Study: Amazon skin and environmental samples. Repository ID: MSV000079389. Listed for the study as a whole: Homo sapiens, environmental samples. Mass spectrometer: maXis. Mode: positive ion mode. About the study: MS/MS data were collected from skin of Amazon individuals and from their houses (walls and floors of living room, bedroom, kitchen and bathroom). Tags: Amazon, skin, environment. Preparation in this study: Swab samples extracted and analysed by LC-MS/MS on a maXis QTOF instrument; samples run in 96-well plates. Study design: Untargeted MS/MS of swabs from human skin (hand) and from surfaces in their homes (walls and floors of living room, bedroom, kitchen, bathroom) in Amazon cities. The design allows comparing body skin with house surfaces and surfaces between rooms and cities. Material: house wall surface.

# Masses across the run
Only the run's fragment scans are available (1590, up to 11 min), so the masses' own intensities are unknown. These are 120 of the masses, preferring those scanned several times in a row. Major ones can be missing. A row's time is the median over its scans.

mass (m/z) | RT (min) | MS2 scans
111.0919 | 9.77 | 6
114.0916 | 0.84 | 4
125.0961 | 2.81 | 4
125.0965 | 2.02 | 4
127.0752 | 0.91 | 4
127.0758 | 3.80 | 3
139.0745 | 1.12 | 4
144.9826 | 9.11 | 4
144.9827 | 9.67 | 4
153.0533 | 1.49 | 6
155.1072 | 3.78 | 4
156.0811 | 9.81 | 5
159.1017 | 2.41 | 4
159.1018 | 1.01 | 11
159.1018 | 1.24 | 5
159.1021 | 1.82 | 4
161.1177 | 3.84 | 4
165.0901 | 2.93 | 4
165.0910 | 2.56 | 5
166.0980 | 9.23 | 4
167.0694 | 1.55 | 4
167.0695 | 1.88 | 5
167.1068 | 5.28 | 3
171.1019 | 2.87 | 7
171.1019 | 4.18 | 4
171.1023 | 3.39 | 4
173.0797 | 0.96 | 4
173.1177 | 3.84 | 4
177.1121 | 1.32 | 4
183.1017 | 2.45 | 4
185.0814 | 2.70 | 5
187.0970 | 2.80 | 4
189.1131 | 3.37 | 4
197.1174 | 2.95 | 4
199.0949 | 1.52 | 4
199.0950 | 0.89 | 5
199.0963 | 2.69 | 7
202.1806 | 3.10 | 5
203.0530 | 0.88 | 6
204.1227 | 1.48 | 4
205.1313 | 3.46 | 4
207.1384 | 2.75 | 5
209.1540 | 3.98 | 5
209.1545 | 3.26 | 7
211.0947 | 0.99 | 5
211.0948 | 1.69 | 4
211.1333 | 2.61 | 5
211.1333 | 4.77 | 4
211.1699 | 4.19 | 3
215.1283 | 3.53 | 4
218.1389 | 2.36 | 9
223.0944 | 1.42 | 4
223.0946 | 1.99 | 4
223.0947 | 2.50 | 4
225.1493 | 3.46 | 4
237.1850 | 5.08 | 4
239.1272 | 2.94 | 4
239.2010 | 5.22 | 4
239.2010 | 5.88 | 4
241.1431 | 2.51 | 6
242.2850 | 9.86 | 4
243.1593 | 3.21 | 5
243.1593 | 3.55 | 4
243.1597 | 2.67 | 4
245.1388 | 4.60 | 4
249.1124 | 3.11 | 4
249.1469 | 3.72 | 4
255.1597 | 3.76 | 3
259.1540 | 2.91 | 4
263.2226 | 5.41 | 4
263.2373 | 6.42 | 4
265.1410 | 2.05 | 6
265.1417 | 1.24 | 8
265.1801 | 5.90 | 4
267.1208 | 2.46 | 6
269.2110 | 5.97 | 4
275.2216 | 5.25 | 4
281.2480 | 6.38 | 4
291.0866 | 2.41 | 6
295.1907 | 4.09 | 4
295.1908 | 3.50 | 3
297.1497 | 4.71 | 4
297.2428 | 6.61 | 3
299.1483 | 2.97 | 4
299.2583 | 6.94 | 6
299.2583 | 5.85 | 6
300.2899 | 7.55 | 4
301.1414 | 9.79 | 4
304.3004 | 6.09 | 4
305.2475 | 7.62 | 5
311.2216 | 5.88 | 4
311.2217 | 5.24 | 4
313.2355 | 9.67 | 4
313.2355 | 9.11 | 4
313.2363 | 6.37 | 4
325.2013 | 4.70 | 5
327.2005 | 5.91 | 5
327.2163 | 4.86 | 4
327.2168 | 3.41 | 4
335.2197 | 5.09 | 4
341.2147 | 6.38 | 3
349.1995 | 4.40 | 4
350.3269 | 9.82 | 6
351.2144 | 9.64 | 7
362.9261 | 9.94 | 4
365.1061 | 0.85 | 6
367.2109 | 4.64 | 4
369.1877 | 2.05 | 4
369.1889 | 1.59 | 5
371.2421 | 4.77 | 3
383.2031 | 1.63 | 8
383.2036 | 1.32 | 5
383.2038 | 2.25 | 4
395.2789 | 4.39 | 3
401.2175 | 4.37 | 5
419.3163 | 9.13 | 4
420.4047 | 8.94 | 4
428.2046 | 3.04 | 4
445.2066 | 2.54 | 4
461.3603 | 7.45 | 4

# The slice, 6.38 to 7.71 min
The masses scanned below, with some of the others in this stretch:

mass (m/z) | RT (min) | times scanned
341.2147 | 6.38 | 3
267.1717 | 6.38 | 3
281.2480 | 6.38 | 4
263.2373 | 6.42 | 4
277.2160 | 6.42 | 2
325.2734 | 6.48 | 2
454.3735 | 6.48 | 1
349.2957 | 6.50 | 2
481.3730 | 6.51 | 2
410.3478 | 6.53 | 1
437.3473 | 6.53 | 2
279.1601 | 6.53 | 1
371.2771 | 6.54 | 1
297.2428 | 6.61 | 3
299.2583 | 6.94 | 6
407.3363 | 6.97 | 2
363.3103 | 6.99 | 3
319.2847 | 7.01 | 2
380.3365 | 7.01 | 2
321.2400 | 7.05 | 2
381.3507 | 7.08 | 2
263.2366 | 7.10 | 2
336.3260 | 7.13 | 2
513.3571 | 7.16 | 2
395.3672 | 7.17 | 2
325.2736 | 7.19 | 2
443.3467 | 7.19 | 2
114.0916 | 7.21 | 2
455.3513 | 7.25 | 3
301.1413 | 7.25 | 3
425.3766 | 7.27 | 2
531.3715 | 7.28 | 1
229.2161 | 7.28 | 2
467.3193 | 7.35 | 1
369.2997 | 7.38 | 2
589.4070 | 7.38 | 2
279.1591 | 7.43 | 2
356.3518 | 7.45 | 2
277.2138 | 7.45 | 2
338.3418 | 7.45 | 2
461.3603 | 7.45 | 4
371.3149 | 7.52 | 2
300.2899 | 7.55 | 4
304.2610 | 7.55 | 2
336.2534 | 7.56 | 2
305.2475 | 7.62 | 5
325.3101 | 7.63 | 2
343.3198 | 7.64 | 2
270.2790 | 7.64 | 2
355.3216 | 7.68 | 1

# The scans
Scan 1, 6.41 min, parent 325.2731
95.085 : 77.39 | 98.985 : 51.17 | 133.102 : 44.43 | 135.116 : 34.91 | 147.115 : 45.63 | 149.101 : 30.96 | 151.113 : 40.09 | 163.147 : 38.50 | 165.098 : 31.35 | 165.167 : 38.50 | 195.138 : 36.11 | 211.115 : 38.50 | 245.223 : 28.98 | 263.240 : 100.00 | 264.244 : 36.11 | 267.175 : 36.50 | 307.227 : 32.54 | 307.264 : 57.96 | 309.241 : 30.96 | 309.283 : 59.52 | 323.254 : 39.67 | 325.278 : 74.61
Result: Fragments with one fitting formula: 151.113 C10H15O+, 95.085 C7H11+.

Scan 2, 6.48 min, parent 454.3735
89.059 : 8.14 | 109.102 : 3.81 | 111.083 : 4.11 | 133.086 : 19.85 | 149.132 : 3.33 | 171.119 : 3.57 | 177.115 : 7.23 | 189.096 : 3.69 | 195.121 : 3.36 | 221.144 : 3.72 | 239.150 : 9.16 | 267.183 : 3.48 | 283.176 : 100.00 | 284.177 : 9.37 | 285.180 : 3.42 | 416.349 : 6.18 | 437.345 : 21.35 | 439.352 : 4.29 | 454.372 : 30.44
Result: Best ion formula, uncertain: C23H52NO7+. Another ion of the same compound would help confirm this.
Fragment ions: m/z 89.059 C4H9O2+; m/z 133.086 C6H13O3+; m/z 239.150 C10H23O6+; m/z 283.176 C12H27O7+; m/z 437.345 C23H49O7+; m/z 454.372 precursor

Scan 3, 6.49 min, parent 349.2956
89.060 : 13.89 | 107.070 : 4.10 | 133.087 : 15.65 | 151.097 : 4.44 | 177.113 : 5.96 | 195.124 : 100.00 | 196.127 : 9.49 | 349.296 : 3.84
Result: Best ion formula, uncertain: C19H41O5+. A better scan would help confirm this.

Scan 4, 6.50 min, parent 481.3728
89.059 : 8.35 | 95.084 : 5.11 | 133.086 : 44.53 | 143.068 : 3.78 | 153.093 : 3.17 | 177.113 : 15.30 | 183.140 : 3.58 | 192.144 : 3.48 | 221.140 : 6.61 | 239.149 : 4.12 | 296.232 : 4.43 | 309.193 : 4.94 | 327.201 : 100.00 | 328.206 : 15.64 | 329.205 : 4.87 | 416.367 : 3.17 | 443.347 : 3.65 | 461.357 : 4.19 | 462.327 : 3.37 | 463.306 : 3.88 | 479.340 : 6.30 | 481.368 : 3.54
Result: Best ion formula, uncertain: C25H53O8+. Another ion of the same compound would help confirm this.
Fragment ions: m/z 89.059 C4H9O2+; m/z 133.086 C6H13O3+; m/z 177.113 C8H17O4+; m/z 239.149 C10H23O6+; m/z 309.193 C14H29O7+; m/z 327.201 C14H31O8+; m/z 481.368 precursor

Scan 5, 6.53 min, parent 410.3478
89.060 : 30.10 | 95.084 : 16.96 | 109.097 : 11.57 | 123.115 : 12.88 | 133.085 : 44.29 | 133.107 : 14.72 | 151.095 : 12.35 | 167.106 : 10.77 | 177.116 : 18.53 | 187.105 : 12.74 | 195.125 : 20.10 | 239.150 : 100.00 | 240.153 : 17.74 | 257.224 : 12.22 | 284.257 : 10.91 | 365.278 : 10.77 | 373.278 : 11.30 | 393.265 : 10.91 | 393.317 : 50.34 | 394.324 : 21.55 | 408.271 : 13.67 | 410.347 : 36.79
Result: Tentatively 2-[2-[2-[2-(2-undecoxyethoxy)ethoxy]ethoxy]ethoxy]ethanol, CCCCCCCCCCCOCCOCCOCCOCCOCCO or a related isomer (C21H44O6, [M+NH4]+).

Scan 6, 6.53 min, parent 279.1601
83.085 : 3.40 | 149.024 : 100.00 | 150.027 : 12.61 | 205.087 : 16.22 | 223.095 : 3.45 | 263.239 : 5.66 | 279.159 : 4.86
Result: Ion formula C16H23O4+; adduct and structure open. A better scan would help confirm this.

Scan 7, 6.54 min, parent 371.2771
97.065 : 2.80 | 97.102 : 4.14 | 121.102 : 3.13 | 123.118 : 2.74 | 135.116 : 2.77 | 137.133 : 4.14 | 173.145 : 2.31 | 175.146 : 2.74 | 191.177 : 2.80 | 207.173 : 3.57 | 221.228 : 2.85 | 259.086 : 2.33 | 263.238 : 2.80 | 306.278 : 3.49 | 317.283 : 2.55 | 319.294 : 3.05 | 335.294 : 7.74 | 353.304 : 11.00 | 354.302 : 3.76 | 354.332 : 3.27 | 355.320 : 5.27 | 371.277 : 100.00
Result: Best ion formula, uncertain: C19H40NaO5+. Another ion of the same compound would help confirm this.

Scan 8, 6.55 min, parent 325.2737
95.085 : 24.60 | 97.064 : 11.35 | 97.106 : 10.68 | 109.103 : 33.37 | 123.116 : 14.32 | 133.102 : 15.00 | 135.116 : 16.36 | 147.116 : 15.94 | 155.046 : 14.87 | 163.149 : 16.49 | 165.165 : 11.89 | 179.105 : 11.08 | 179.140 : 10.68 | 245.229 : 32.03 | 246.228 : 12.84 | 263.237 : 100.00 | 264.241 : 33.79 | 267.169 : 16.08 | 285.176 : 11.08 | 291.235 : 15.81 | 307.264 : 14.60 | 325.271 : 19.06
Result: Ion formula C20H37O3+; adduct and structure open.
Fragment ions: m/z 95.085 C7H11+; m/z 97.064 C6H9O+; m/z 123.116 C9H15+; m/z 133.102 C10H13+; m/z 135.116 C10H15+; m/z 147.116 C11H15+; m/z 163.149 C12H19+; m/z 165.165 C12H21+; m/z 263.237 C18H31O+; m/z 307.264 C20H35O2+; m/z 325.271 precursor

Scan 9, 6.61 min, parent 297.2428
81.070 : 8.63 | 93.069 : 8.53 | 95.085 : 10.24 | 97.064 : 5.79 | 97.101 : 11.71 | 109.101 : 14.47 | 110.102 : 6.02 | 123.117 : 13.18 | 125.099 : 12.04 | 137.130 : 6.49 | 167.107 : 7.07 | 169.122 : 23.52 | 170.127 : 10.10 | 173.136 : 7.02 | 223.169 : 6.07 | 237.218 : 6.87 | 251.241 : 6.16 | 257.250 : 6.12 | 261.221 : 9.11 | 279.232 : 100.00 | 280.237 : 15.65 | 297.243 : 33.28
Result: Ion formula C18H33O3+; adduct and structure open.
Fragment ions: m/z 81.070 C6H9+; m/z 93.069 C7H9+; m/z 95.085 C7H11+; m/z 97.064 C6H9O+; m/z 97.101 C7H13+; m/z 109.101 C8H13+; m/z 123.117 C9H15+; m/z 167.107 C10H15O2+; m/z 169.122 C10H17O2+; m/z 223.169 C14H23O2+; m/z 261.221 C18H29O+; m/z 279.232 C18H31O2+; m/z 297.243 precursor

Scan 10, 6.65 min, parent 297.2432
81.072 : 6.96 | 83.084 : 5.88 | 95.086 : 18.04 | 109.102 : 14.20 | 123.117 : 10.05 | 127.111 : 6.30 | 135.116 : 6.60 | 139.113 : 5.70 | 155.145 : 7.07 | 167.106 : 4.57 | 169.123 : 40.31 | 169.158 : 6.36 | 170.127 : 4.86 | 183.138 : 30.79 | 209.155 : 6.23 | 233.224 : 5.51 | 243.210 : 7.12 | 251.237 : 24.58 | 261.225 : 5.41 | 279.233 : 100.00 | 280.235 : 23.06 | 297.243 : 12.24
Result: Ion formula C18H33O3+; adduct and structure open.
Fragment ions: m/z 95.086 C7H11+; m/z 109.102 C8H13+; m/z 123.117 C9H15+; m/z 127.111 C8H15O+; m/z 135.116 C10H15+; m/z 139.113 C9H15O+; m/z 167.106 C10H15O2+; m/z 169.123 C10H17O2+; m/z 169.158 C11H21O+; m/z 183.138 C11H19O2+; m/z 243.210 C18H27+; m/z 251.237 C17H31O+; m/z 279.233 C18H31O2+; m/z 297.243 precursor

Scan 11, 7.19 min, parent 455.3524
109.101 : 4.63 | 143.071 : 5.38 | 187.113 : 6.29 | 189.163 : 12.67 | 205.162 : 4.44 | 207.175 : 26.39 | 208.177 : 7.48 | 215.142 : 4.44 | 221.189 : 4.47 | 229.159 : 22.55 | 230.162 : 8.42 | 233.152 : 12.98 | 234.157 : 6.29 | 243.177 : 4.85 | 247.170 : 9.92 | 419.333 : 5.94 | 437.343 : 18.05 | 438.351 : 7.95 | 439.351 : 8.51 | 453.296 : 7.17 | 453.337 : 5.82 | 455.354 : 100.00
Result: Ion formula C30H47O3+; adduct and structure open.
Fragment ions: m/z 109.101 C8H13+; m/z 143.071 C7H11O3+; m/z 189.163 C14H21+; m/z 207.175 C14H23O+; m/z 215.142 C15H19O+; m/z 221.189 C15H25O+; m/z 229.159 C16H21O+; m/z 233.152 C15H21O2+; m/z 247.170 C16H23O2+; m/z 419.333 C30H43O+; m/z 437.343 C30H45O2+; m/z 438.351 C30H46O2+•; m/z 455.354 precursor

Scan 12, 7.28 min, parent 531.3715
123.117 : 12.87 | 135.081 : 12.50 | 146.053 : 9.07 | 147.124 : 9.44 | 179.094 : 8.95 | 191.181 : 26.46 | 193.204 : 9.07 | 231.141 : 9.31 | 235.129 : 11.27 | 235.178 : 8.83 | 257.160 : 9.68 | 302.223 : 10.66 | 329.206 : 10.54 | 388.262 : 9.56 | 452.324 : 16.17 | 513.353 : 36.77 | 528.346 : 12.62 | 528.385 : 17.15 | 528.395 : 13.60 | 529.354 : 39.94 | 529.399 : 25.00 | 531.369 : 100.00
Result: Fragments with one fitting formula: 147.124 C5H15N4O+, 135.081 C9H11O+, 123.117 C9H15+.

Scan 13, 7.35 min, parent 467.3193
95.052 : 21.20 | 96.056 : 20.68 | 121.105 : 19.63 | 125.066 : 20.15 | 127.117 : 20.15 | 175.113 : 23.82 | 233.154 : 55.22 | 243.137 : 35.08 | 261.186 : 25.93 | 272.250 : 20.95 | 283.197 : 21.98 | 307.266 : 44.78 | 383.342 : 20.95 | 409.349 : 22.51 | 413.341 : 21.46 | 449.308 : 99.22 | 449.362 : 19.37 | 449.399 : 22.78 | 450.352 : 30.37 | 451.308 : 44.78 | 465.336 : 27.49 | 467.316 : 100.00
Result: Best ion formula, uncertain: C27H47O4S+.

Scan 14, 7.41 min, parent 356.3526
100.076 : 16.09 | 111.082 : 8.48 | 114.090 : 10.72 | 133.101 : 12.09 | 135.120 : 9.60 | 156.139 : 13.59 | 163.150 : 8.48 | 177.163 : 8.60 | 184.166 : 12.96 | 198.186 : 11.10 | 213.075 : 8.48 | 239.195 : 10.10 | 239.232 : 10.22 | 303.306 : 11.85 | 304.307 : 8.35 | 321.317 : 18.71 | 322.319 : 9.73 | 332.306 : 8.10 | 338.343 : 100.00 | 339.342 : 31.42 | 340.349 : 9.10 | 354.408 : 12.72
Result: Ion formula C22H46NO2+; adduct and structure open.
Fragment ions: m/z 100.076 C5H10NO+; m/z 114.090 C6H12NO+; m/z 133.101 C10H13+; m/z 156.139 C9H18NO+; m/z 177.163 C13H21+; m/z 198.186 C12H24NO+; m/z 303.306 C22H39+; m/z 338.343 C22H44NO+

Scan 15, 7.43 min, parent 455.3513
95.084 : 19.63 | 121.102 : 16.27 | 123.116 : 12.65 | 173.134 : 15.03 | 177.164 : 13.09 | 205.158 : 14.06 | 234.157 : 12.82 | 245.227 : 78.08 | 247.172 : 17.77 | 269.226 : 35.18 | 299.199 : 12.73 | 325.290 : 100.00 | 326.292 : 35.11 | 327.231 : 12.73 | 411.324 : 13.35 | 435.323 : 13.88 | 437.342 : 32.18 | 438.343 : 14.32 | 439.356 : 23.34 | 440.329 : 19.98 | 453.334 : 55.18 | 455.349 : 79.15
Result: Ion formula C30H47O3+; adduct and structure open.
Fragment ions: m/z 95.084 C7H11+; m/z 121.102 C9H13+; m/z 123.116 C9H15+; m/z 177.164 C13H21+; m/z 205.158 C14H21O+; m/z 245.227 C18H29+; m/z 269.226 C20H29+; m/z 325.290 C24H37+; m/z 327.231 C22H31O2+; m/z 411.324 C28H43O2+; m/z 437.342 C30H45O2+; m/z 440.329 C29H44O3+•; m/z 455.349 precursor

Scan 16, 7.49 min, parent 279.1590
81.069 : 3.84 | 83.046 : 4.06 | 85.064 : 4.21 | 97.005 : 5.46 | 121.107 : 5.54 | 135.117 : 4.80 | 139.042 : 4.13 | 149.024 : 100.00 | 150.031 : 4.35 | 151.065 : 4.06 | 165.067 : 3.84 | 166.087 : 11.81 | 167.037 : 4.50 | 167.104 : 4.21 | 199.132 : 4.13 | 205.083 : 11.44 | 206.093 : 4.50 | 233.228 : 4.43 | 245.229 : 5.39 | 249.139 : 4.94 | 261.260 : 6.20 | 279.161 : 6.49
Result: Likely formula C16H22O4 ([M+H]+, ion C16H23O4+).
Ranked candidates for C16H22O4 [M+H]+: Dibutyl phthalate, CCCCOC(=O)c1ccccc1C(=O)OCCCC: 15%; Octyl hydrogen phthalate, CCCCCCCCOC(=O)c1ccccc1C(=O)O: 4%; Butyl isobutyl phthalate, CCCCOC(=O)c1ccccc1C(=O)OCC(C)C: 4%; Diisobutyl phthalate, CC(C)COC(=O)c1ccccc1C(=O)OCC(C)C: 3%; not listed: 74%
Fragment ions: m/z 135.117 C10H15+; m/z 149.024 C8H5O3+; m/z 199.132 C11H19O3+; m/z 279.161 precursor

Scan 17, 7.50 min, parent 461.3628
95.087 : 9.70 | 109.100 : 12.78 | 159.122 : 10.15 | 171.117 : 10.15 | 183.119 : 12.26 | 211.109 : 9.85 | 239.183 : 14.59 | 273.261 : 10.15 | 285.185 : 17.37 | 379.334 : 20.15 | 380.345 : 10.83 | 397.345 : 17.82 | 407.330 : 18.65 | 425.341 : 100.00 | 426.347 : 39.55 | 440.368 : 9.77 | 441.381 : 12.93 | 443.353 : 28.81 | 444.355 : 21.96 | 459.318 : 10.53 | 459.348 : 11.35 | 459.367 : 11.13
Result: Ion formula C29H49O4+; adduct and structure open.
Fragment ions: m/z 171.117 C13H15+; m/z 379.334 C28H43+; m/z 380.345 C28H44+•; m/z 397.345 C28H45O+; m/z 407.330 C29H43O+; m/z 425.341 C29H45O2+; m/z 443.353 C29H47O3+

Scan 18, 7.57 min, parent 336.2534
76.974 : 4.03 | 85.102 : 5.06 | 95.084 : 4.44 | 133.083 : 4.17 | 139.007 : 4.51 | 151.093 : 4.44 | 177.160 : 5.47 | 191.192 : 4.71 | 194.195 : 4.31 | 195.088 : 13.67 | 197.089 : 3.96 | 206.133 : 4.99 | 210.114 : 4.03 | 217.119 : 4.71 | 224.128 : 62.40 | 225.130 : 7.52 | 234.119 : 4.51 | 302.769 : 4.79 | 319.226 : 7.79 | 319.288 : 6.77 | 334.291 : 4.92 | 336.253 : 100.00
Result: Ion formula C20H34NO3+; adduct and structure open.
Fragment ions: m/z 85.102 C6H13+; m/z 195.088 C10H13NO3+•; m/z 210.114 C11H16NO3+; m/z 224.128 C12H18NO3+; m/z 319.226 C20H31O3+; m/z 336.253 precursor

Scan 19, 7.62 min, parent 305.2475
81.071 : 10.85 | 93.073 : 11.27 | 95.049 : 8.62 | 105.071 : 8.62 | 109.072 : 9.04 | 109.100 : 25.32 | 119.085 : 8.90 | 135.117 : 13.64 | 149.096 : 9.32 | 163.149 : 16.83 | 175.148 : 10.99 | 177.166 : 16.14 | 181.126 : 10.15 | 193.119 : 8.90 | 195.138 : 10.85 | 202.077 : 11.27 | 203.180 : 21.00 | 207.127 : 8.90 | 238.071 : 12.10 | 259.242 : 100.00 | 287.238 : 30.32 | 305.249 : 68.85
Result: Ion formula C20H33O2+; adduct and structure open.
Fragment ions: m/z 95.049 C6H7O+; m/z 105.071 C8H9+; m/z 109.100 C8H13+; m/z 119.085 C9H11+; m/z 135.117 C10H15+; m/z 149.096 C10H13O+; m/z 163.149 C12H19+; m/z 175.148 C13H19+; m/z 195.138 C12H19O2+; m/z 203.180 C15H23+; m/z 259.242 C19H31+; m/z 287.238 C20H31O+; m/z 305.249 precursor

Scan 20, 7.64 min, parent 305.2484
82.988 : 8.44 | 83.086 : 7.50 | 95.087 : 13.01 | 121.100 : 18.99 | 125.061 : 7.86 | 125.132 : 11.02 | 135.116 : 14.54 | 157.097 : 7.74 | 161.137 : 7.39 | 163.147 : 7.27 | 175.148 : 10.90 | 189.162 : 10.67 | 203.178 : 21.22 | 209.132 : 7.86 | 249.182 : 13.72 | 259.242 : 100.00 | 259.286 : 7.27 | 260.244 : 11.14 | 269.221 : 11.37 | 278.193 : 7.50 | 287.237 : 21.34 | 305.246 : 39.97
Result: Ion formula C20H33O2+; adduct and structure open.
Fragment ions: m/z 83.086 C6H11+; m/z 121.100 C9H13+; m/z 125.132 C9H17+; m/z 135.116 C10H15+; m/z 163.147 C12H19+; m/z 175.148 C13H19+; m/z 259.242 C19H31+; m/z 287.237 C20H31O+; m/z 305.246 precursor

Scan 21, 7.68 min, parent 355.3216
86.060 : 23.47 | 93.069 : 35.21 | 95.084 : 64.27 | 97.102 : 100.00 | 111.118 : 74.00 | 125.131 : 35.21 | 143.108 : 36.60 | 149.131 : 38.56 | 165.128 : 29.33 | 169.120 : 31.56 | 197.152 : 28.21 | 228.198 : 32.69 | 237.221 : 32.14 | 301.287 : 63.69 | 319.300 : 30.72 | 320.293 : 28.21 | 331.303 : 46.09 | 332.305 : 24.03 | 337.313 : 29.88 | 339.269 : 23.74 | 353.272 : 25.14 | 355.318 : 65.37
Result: Ion formula C22H43O3+; adduct and structure open.

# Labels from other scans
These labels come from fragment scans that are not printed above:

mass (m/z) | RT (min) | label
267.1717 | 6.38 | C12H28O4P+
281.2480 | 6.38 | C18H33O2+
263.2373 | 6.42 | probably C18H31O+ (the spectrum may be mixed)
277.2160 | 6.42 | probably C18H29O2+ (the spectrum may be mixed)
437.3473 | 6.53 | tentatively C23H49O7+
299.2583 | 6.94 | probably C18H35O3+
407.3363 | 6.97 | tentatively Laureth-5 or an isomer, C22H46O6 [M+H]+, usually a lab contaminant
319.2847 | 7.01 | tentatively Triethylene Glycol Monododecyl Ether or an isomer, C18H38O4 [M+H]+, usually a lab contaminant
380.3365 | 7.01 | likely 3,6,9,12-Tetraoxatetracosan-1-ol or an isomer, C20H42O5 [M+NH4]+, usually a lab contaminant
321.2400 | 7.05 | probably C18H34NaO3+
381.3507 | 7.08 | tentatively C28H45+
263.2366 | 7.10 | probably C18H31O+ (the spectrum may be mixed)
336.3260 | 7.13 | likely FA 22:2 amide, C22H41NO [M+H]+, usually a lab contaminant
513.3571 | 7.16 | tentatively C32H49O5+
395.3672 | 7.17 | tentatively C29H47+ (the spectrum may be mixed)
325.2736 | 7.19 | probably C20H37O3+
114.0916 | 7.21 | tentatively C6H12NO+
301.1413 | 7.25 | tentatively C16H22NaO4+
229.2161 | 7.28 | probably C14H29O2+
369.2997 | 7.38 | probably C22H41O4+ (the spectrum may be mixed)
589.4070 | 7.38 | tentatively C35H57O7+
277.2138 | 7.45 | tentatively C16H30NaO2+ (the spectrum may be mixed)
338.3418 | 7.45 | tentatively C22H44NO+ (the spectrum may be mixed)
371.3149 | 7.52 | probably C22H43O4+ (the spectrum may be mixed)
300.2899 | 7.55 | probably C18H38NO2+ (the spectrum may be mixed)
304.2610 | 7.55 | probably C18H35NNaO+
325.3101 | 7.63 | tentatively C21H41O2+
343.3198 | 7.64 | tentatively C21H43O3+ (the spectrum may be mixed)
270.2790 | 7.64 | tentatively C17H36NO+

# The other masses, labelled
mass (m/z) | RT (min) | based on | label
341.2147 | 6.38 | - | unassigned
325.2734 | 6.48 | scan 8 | C20H37O3+
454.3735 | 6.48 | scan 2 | tentatively C23H52NO7+
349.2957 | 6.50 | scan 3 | tentatively C19H41O5+
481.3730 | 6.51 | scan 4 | tentatively C25H53O8+
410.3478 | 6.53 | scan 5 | tentatively 2-[2-[2-[2-(2-undecoxyethoxy)ethoxy]ethoxy]ethoxy]ethanol or an isomer, C21H44O6 [M+NH4]+, usually a lab contaminant
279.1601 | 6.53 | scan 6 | probably C16H23O4+
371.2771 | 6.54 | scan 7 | tentatively C19H40NaO5+
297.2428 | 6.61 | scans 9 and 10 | C18H33O3+
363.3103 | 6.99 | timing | probably [M+H]+ of the molecule that gives 380.3365 (likely 3,6,9,12-Tetraoxatetracosan-1-ol or an isomer), usually a lab contaminant
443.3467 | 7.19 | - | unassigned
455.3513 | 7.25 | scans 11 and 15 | C30H47O3+
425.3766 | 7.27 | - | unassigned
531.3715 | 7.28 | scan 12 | unassigned
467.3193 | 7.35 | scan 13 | tentatively C27H47O4S+
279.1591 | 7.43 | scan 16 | probably C16H22O4 [M+H]+
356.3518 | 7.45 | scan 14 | C22H46NO2+
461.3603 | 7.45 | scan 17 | C29H49O4+
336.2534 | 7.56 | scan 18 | C20H34NO3+
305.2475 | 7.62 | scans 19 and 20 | C20H33O2+
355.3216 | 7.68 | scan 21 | probably C22H43O3+

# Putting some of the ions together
- At 7.01 min, 2 masses probably come from one molecule, likely 3,6,9,12-Tetraoxatetracosan-1-ol or an isomer (C20H42O5), usually a lab contaminant: 380.3365 [M+NH4]+ and 363.3103 [M+H]+.